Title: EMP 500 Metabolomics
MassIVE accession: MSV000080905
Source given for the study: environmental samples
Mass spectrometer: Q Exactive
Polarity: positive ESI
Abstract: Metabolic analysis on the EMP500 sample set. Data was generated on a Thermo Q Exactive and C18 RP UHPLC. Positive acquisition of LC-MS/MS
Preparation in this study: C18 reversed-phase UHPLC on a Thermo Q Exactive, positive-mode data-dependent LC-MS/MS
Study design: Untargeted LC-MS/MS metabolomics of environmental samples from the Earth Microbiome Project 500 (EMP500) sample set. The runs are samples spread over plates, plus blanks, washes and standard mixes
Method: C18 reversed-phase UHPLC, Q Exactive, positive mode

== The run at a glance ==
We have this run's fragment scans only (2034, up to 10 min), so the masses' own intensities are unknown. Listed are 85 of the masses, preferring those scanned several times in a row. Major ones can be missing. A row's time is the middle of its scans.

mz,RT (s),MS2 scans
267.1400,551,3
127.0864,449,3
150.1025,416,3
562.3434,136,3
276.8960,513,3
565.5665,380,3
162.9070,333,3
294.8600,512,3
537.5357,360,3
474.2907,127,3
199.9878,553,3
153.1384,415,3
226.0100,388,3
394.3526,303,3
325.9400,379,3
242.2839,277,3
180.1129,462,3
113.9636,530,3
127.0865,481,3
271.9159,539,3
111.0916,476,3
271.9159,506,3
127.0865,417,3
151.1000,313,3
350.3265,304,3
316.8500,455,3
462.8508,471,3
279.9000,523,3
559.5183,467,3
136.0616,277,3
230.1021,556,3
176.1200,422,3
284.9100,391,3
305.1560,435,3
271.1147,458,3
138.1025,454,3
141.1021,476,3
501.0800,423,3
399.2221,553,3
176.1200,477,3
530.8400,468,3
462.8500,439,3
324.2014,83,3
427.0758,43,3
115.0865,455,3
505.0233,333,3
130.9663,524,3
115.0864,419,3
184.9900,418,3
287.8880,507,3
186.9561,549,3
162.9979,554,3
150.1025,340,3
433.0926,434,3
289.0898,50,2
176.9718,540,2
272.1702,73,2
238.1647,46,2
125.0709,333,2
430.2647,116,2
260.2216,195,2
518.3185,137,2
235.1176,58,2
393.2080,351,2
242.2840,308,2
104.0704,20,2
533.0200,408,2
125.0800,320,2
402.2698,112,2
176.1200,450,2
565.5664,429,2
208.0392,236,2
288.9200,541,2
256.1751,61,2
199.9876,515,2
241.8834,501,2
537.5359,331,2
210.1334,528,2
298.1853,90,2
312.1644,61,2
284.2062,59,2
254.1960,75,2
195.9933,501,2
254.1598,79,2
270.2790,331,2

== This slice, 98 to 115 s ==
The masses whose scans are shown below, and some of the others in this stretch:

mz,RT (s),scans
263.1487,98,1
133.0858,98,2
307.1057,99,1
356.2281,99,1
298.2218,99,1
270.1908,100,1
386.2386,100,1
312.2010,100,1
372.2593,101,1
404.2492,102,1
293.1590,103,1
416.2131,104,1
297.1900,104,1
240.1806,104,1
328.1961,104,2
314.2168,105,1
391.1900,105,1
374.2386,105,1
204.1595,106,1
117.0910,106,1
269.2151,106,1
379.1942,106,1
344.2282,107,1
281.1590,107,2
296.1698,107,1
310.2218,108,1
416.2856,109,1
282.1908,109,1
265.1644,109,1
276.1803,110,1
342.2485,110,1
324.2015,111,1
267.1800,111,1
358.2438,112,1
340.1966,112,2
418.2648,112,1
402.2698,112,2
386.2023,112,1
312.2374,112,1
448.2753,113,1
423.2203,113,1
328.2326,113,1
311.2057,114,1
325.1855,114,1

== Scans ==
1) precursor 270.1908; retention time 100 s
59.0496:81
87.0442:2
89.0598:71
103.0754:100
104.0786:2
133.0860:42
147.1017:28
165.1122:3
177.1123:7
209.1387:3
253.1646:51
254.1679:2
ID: 2,5,8,11,14-Pentaoxahexadecan-16-ol, COCCOCCOCCOCCOCCO; C11H24O6, [M+NH4]+. No standard was run. (p = 0.93). Class: Organooxygen compounds.
Peaks: 253.1646 = C11H25O6+ (NH3 lost); 177.1123 = C8H17O4+; 147.1017 = C7H15O3+ (piece *CCOCCOCCOC); 103.0754 = C5H11O2+ (piece *CCOCCOC); 89.0598 = C4H9O2+; 59.0496 = C3H7O+
Candidates for C11H24O6 [M+NH4]+, with the chance of each: 2,5,8,11,14-Pentaoxahexadecan-16-ol, COCCOCCOCCOCCOCCO 0.93; none of these 0.07

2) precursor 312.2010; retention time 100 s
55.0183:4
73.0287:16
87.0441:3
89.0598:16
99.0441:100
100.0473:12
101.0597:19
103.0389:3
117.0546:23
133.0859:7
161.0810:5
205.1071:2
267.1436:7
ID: Ion formula probably C13H30NO7+. (p = 0.65).
Peaks: 267.1436 = C11H23O7+ (C2H7N lost); 161.0810 = C7H13O4+; 117.0546 = C5H9O3+; 101.0597 = C5H9O2+; 99.0441 = C5H7O2+; 89.0598 = C4H9O2+; 73.0287 = C3H5O2+

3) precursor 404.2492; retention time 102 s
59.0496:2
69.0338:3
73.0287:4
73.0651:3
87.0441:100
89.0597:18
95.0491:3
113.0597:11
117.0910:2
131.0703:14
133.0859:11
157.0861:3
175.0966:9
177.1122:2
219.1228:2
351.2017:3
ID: Ion formula C16H38NO10+; adduct and structure open. Another ion of the same compound would help confirm this. (p = 0.92).
Peaks: 175.0966 = C8H15O4+; 131.0703 = C6H11O3+; 113.0597 = C6H9O2+; 89.0597 = C4H9O2+; 87.0441 = C4H7O2+; 73.0287 = C3H5O2+

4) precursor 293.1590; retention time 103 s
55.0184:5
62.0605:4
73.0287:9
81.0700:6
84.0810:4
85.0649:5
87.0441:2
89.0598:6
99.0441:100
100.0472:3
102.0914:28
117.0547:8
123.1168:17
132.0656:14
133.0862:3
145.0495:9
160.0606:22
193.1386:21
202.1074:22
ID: Likely formula C13H24O7 ([M+H]+, ion C13H25O7+). (p = 0.99).
Peaks: 145.0495 = C6H9O4+ (C7H16O3 lost); 123.1168 = C9H15+ (C4H10O7 lost); 117.0547 = C5H9O3+ (C8H16O4 lost); 99.0441 = C5H7O2+ (C8H18O5 lost); 89.0598 = C4H9O2+; 85.0649 = C5H9O+; 81.0700 = C6H9+; 73.0287 = C3H5O2+; 55.0184 = C3H3O+
Candidates for C13H24O7 [M+H]+, with the chance of each: C=CC(=O)OCCOCCOCCOCCOCCO 0.34; none of these 0.66

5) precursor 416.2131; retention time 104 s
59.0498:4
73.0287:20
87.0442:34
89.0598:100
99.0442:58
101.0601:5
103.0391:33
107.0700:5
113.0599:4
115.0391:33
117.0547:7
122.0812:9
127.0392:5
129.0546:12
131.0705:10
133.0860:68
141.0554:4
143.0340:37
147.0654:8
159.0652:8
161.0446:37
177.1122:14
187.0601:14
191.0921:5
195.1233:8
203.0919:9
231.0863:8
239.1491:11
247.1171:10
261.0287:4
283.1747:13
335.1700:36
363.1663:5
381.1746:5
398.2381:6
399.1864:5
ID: Likely formula C16H30O11 ([M+NH4]+, ion C16H34NO11+). (p = 0.97).
Peaks: 399.1864 = C16H31O11+ (NH3 lost); 381.1746 = C16H29O10+ (H2O + NH3 lost); 363.1663 = C16H27O9+ (2 H2O + NH3 lost); 335.1700 = C15H27O8+; 283.1747 = C12H27O7+ (C4H7NO4 lost); 239.1491 = C10H23O6+ (C6H11NO5 lost); 203.0919 = C9H15O5+; 195.1233 = C8H19O5+; 191.0921 = C8H15O5+; 187.0601 = C8H11O5+; 177.1122 = C8H17O4+; 161.0446 = C6H9O5+; 159.0652 = C7H11O4+; 147.0654 = C6H11O4+; 143.0340 = C6H7O4+; 141.0554 = C7H9O3+; 131.0705 = C6H11O3+; 129.0546 = C6H9O3+; 127.0392 = C6H7O3+; 117.0547 = C5H9O3+; 115.0391 = C5H7O3+; 113.0599 = C6H9O2+; 107.0700 = C4H11O3+; 103.0391 = C4H7O3+; 101.0601 = C5H9O2+; 99.0442 = C5H7O2+; 89.0598 = C4H9O2+; 87.0442 = C4H7O2+; 73.0287 = C3H5O2+; 59.0498 = C3H7O+

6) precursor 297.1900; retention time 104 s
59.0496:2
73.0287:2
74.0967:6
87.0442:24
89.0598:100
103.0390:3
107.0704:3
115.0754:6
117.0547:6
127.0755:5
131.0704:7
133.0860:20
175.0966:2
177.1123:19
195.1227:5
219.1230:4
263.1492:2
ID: Likely formula C13H28O7 ([M+H]+, ion C13H29O7+). (p = 0.96). Class: Organooxygen compounds.
Peaks: 219.1230 = C10H19O5+; 195.1227 = C8H19O5+ (C5H10O2 lost); 177.1123 = C8H17O4+ (C5H12O3 lost); 131.0704 = C6H11O3+; 127.0755 = C7H11O2+; 117.0547 = C5H9O3+; 115.0754 = C6H11O2+; 89.0598 = C4H9O2+; 87.0442 = C4H7O2+
Candidates for C13H28O7 [M+H]+, with the chance of each: hexaethylene glycol monomethyl ether, COCCOCCOCCOCCOCCOCCO 0.19; CC(CO)OCCOCCOCCOCCOCCO (in silico) 0.11; OCCCOCCOCCOCCOCCOCCO 0.10; CC(O)COCCOCCOCCOCCOCCO 0.09; none of these 0.51

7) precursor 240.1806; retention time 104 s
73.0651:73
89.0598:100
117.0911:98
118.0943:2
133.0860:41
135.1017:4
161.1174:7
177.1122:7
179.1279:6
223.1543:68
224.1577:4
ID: Likely 3,6,9,12-Tetraoxatetradecan-1-ol, CCOCCOCCOCCOCCO (C10H22O5, [M+NH4]+). (p = 0.75). Class: Organooxygen compounds.
Peaks: 223.1543 = C10H23O5+ (NH3 lost); 179.1279 = C8H19O4+ (C2H7NO lost); 177.1122 = C8H17O4+; 161.1174 = C8H17O3+ (piece *CCOCCOCCOCC); 117.0911 = C6H13O2+ (piece *CCOCCOCC); 89.0598 = C4H9O2+; 73.0651 = C4H9O+ (piece *CCOCC)
Candidates for C10H22O5 [M+NH4]+, with the chance of each: 3,6,9,12-Tetraoxatetradecan-1-ol, CCOCCOCCOCCOCCO 0.75; none of these 0.25

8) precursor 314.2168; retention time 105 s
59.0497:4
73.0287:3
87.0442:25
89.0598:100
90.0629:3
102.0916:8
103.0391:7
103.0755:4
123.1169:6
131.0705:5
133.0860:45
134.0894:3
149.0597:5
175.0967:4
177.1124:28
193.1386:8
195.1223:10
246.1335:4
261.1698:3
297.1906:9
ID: Comes out with scan 6, and together they fit one molecule, C13H28O7, as [M+H]+ there and [M+NH4]+ here. So this ion is probably C13H32NO7+.
Peaks: 297.1906 = C13H29O7+ (NH3 lost); 195.1223 = C8H19O5+ (C5H13NO2 lost); 149.0597 = C9H9O2+; 131.0705 = C6H11O3+; 123.1169 = C9H15+; 103.0391 = C4H7O3+; 89.0598 = C4H9O2+; 87.0442 = C4H7O2+; 59.0497 = C3H7O+

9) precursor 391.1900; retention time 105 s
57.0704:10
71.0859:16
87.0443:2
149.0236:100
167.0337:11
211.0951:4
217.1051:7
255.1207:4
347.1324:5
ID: Small ions: 71.0859 C5H11+, 57.0704 C4H9+. Formula: undetermined. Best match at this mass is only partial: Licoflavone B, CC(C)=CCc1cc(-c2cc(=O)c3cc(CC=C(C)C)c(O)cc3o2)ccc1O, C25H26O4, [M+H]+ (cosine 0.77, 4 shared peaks).

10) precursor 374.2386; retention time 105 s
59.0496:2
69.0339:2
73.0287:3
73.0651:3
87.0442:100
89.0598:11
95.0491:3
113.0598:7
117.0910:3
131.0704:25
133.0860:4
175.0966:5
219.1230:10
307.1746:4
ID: Ion formula probably C15H36NO9+. (p = 0.66).
Peaks: 307.1746 = C14H27O7+; 175.0966 = C8H15O4+; 131.0704 = C6H11O3+; 113.0598 = C6H9O2+; 89.0598 = C4H9O2+; 87.0442 = C4H7O2+
Candidates for C15H32O9 [M+NH4]+, with the chance of each: COC(O)COCCOCCOCCOCCOCCOCCO 0.41; none of these 0.59

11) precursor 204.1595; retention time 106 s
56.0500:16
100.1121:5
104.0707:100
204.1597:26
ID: Likely formula C10H21NO3 ([M+H]+, ion C10H22NO3+). (p = 0.89).
Peaks: 204.1597 = C10H22NO3+ precursor; 104.0707 = C4H10NO2+ (C6H12O lost); 100.1121 = C6H14N+ (C4H8O3 lost); 56.0500 = C3H6N+ (C7H16O3 lost)

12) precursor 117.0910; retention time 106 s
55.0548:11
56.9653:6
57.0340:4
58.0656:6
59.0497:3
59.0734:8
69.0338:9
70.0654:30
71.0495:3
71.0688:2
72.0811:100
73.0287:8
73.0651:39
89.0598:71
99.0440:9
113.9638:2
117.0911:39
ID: Mass differences fit C2H4 to 89.0598. Small ions: 89.0598 C4H9O2+, 73.0651 C4H9O+, 73.0287 C3H5O2+, 72.0811 C4H10N+, 70.0654 C4H8N+, 58.0656 C3H8N+, 55.0548 C4H7+. Formula: undetermined. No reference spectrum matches.

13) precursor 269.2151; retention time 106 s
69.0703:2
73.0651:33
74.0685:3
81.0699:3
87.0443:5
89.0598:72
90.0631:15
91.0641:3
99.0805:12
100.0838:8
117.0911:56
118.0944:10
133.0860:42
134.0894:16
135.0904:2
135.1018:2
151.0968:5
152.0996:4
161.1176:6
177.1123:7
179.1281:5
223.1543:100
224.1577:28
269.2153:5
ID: Likely formula C12H26O5 ([M+NH4]+, ion C12H30NO5+). The selected precursor is its M+1 isotope peak. (p = 0.73)

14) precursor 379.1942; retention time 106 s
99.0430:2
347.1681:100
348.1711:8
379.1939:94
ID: Ion formula probably C15H32NaO9+. Another ion of the same compound would help confirm this. (p = 0.74).
Peaks: 379.1939 = C15H32NaO9+ precursor; 347.1681 = C14H28NaO8+ (CH4O lost)

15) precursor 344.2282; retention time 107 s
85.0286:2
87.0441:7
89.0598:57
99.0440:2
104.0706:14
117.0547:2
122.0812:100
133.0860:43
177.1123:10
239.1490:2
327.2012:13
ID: Ion formula probably C14H34NO8+. (p = 0.67).
Peaks: 327.2012 = C14H31O8+ (NH3 lost); 177.1123 = C8H17O4+; 89.0598 = C4H9O2+; 87.0441 = C4H7O2+

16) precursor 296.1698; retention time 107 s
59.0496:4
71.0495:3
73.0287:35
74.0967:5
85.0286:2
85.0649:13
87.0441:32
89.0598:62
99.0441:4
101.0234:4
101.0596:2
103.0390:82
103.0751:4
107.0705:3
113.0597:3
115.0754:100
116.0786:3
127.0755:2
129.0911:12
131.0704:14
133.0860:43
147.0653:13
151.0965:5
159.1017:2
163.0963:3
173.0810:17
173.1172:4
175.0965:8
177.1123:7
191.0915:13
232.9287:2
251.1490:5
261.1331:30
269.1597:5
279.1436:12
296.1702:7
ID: Ion formula C12H26NO7+; adduct and structure open. (p = 0.98).
Peaks: 296.1702 = C12H26NO7+ precursor; 279.1436 = C12H23O7+ (NH3 lost); 269.1597 = C11H25O7+ (HCN lost); 261.1331 = C12H21O6+ (H2O + NH3 lost); 251.1490 = C11H23O6+ (CH3NO lost); 191.0915 = C8H15O5+ (C4H11NO2 lost); 177.1123 = C8H17O4+ (C4H9NO3 lost); 175.0965 = C8H15O4+ (C4H11NO3 lost); 151.0965 = C6H15O4+ (C6H11NO3 lost); 147.0653 = C6H11O4+ (C6H15NO3 lost); 131.0704 = C6H11O3+ (C6H15NO4 lost); 129.0911 = C7H13O2+ (C5H13NO5 lost); 115.0754 = C6H11O2+ (C6H15NO5 lost); 103.0390 = C4H7O3+ (C8H19NO4 lost); 89.0598 = C4H9O2+; 87.0441 = C4H7O2+; 85.0649 = C5H9O+; 73.0287 = C3H5O2+; 59.0496 = C3H7O+

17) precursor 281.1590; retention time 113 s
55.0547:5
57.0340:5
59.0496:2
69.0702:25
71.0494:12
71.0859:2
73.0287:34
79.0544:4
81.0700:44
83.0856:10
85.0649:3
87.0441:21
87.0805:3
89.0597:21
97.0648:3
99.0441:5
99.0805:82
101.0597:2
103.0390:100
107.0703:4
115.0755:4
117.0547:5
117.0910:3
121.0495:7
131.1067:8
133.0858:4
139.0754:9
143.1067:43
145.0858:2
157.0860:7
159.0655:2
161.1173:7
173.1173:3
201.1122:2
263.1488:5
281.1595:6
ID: Likely formula C12H24O7 ([M+H]+, ion C12H25O7+). (p = 0.90).
Peaks: 281.1595 = C12H25O7+ precursor; 263.1488 = C12H23O6+ (H2O lost); 161.1173 = C8H17O3+ (C4H8O4 lost); 143.1067 = C8H15O2+ (C4H10O5 lost); 139.0754 = C8H11O2+; 131.1067 = C7H15O2+ (C5H10O5 lost); 121.0495 = C4H9O4+ (C8H16O3 lost); 117.0547 = C5H9O3+ (C7H16O4 lost); 115.0755 = C6H11O2+ (C6H14O5 lost); 103.0390 = C4H7O3+ (C8H18O4 lost); 99.0805 = C6H11O+ (C6H14O6 lost); 99.0441 = C5H7O2+; 89.0597 = C4H9O2+ (C8H16O5 lost); 87.0441 = C4H7O2+ (C8H18O5 lost); 83.0856 = C6H11+ (C6H14O7 lost); 81.0700 = C6H9+; 73.0287 = C3H5O2+; 71.0494 = C4H7O+; 69.0702 = C5H9+; 57.0340 = C3H5O+; 55.0547 = C4H7+

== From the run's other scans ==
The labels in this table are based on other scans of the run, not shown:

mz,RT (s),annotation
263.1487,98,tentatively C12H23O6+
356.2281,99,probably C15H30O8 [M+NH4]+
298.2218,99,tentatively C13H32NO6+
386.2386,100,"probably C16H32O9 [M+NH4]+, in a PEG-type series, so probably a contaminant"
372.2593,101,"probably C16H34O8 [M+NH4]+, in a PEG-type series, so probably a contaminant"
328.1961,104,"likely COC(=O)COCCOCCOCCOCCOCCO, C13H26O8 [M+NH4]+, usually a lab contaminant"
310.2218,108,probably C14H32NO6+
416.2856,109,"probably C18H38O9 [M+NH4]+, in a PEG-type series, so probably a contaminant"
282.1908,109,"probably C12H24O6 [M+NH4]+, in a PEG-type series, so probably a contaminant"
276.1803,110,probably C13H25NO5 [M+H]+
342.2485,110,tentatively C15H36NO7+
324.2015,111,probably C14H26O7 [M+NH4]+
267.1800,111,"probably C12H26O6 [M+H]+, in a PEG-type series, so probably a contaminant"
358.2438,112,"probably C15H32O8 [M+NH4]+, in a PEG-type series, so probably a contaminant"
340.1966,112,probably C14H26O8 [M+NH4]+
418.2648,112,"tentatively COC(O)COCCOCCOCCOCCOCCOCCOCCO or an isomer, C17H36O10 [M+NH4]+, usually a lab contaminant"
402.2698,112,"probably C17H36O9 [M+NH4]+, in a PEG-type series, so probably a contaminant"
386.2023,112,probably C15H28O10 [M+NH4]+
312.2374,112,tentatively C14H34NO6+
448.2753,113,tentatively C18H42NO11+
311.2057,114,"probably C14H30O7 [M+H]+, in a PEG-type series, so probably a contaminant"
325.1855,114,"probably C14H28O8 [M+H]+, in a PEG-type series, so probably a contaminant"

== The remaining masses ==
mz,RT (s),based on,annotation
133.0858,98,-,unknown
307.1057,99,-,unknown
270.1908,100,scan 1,"2,5,8,11,14-Pentaoxahexadecan-16-ol, C11H24O6 [M+NH4]+, usually a lab contaminant"
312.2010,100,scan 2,tentatively C13H30NO7+
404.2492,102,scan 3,probably C16H38NO10+
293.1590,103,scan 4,probably C13H24O7 [M+H]+
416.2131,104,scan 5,probably C16H30O11 [M+NH4]+
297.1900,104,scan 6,probably C13H28O7 [M+H]+
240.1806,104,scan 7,"likely 3,6,9,12-Tetraoxatetradecan-1-ol, C10H22O5 [M+NH4]+, usually a lab contaminant"
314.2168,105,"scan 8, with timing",probably [M+NH4]+ of the molecule that gives 297.1900 (C13H28O7)
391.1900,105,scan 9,unknown
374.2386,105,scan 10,tentatively C15H36NO9+
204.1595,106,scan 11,probably C10H21NO3 [M+H]+
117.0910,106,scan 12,unknown
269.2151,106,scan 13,perhaps an isotope peak of C12H30NO5+
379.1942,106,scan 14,tentatively C15H32NaO9+
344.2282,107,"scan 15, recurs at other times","tentatively C14H34NO8+ (perhaps background, or a peak's tail)"
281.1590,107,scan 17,"probably C12H24O7 [M+H]+, in a PEG-type series, so probably a contaminant"
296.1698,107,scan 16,C12H26NO7+
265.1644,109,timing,"probably [M+H]+ of the molecule that gives 282.1908 (C12H24O6), in a PEG-type series, so probably a contaminant"
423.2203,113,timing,"probably [M+Na]+ of the molecule that gives 418.2648 (tentatively COC(O)COCCOCCOCCOCCOCCOCCOCCO or an isomer), usually a lab contaminant"
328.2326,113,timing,"probably [M+NH4]+ of the molecule that gives 311.2057 (C14H30O7), in a PEG-type series, so probably a contaminant"

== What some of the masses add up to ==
- At 104 s, 2 masses probably come from one molecule, C13H28O7: 297.1900 [M+H]+ and 314.2168 [M+NH4]+.
- At 109 s, 2 masses probably come from one molecule, C12H24O6, in a PEG-type series, so probably a contaminant: 282.1908 [M+NH4]+ and 265.1644 [M+H]+.
- At 112 s, 2 masses probably come from one molecule, tentatively COC(O)COCCOCCOCCOCCOCCOCCOCCO or an isomer (C17H36O10), usually a lab contaminant: 418.2648 [M+NH4]+ and 423.2203 [M+Na]+.
- At 114 s, 2 masses probably come from one molecule, C14H30O7, in a PEG-type series, so probably a contaminant: 311.2057 [M+H]+ and 328.2326 [M+NH4]+.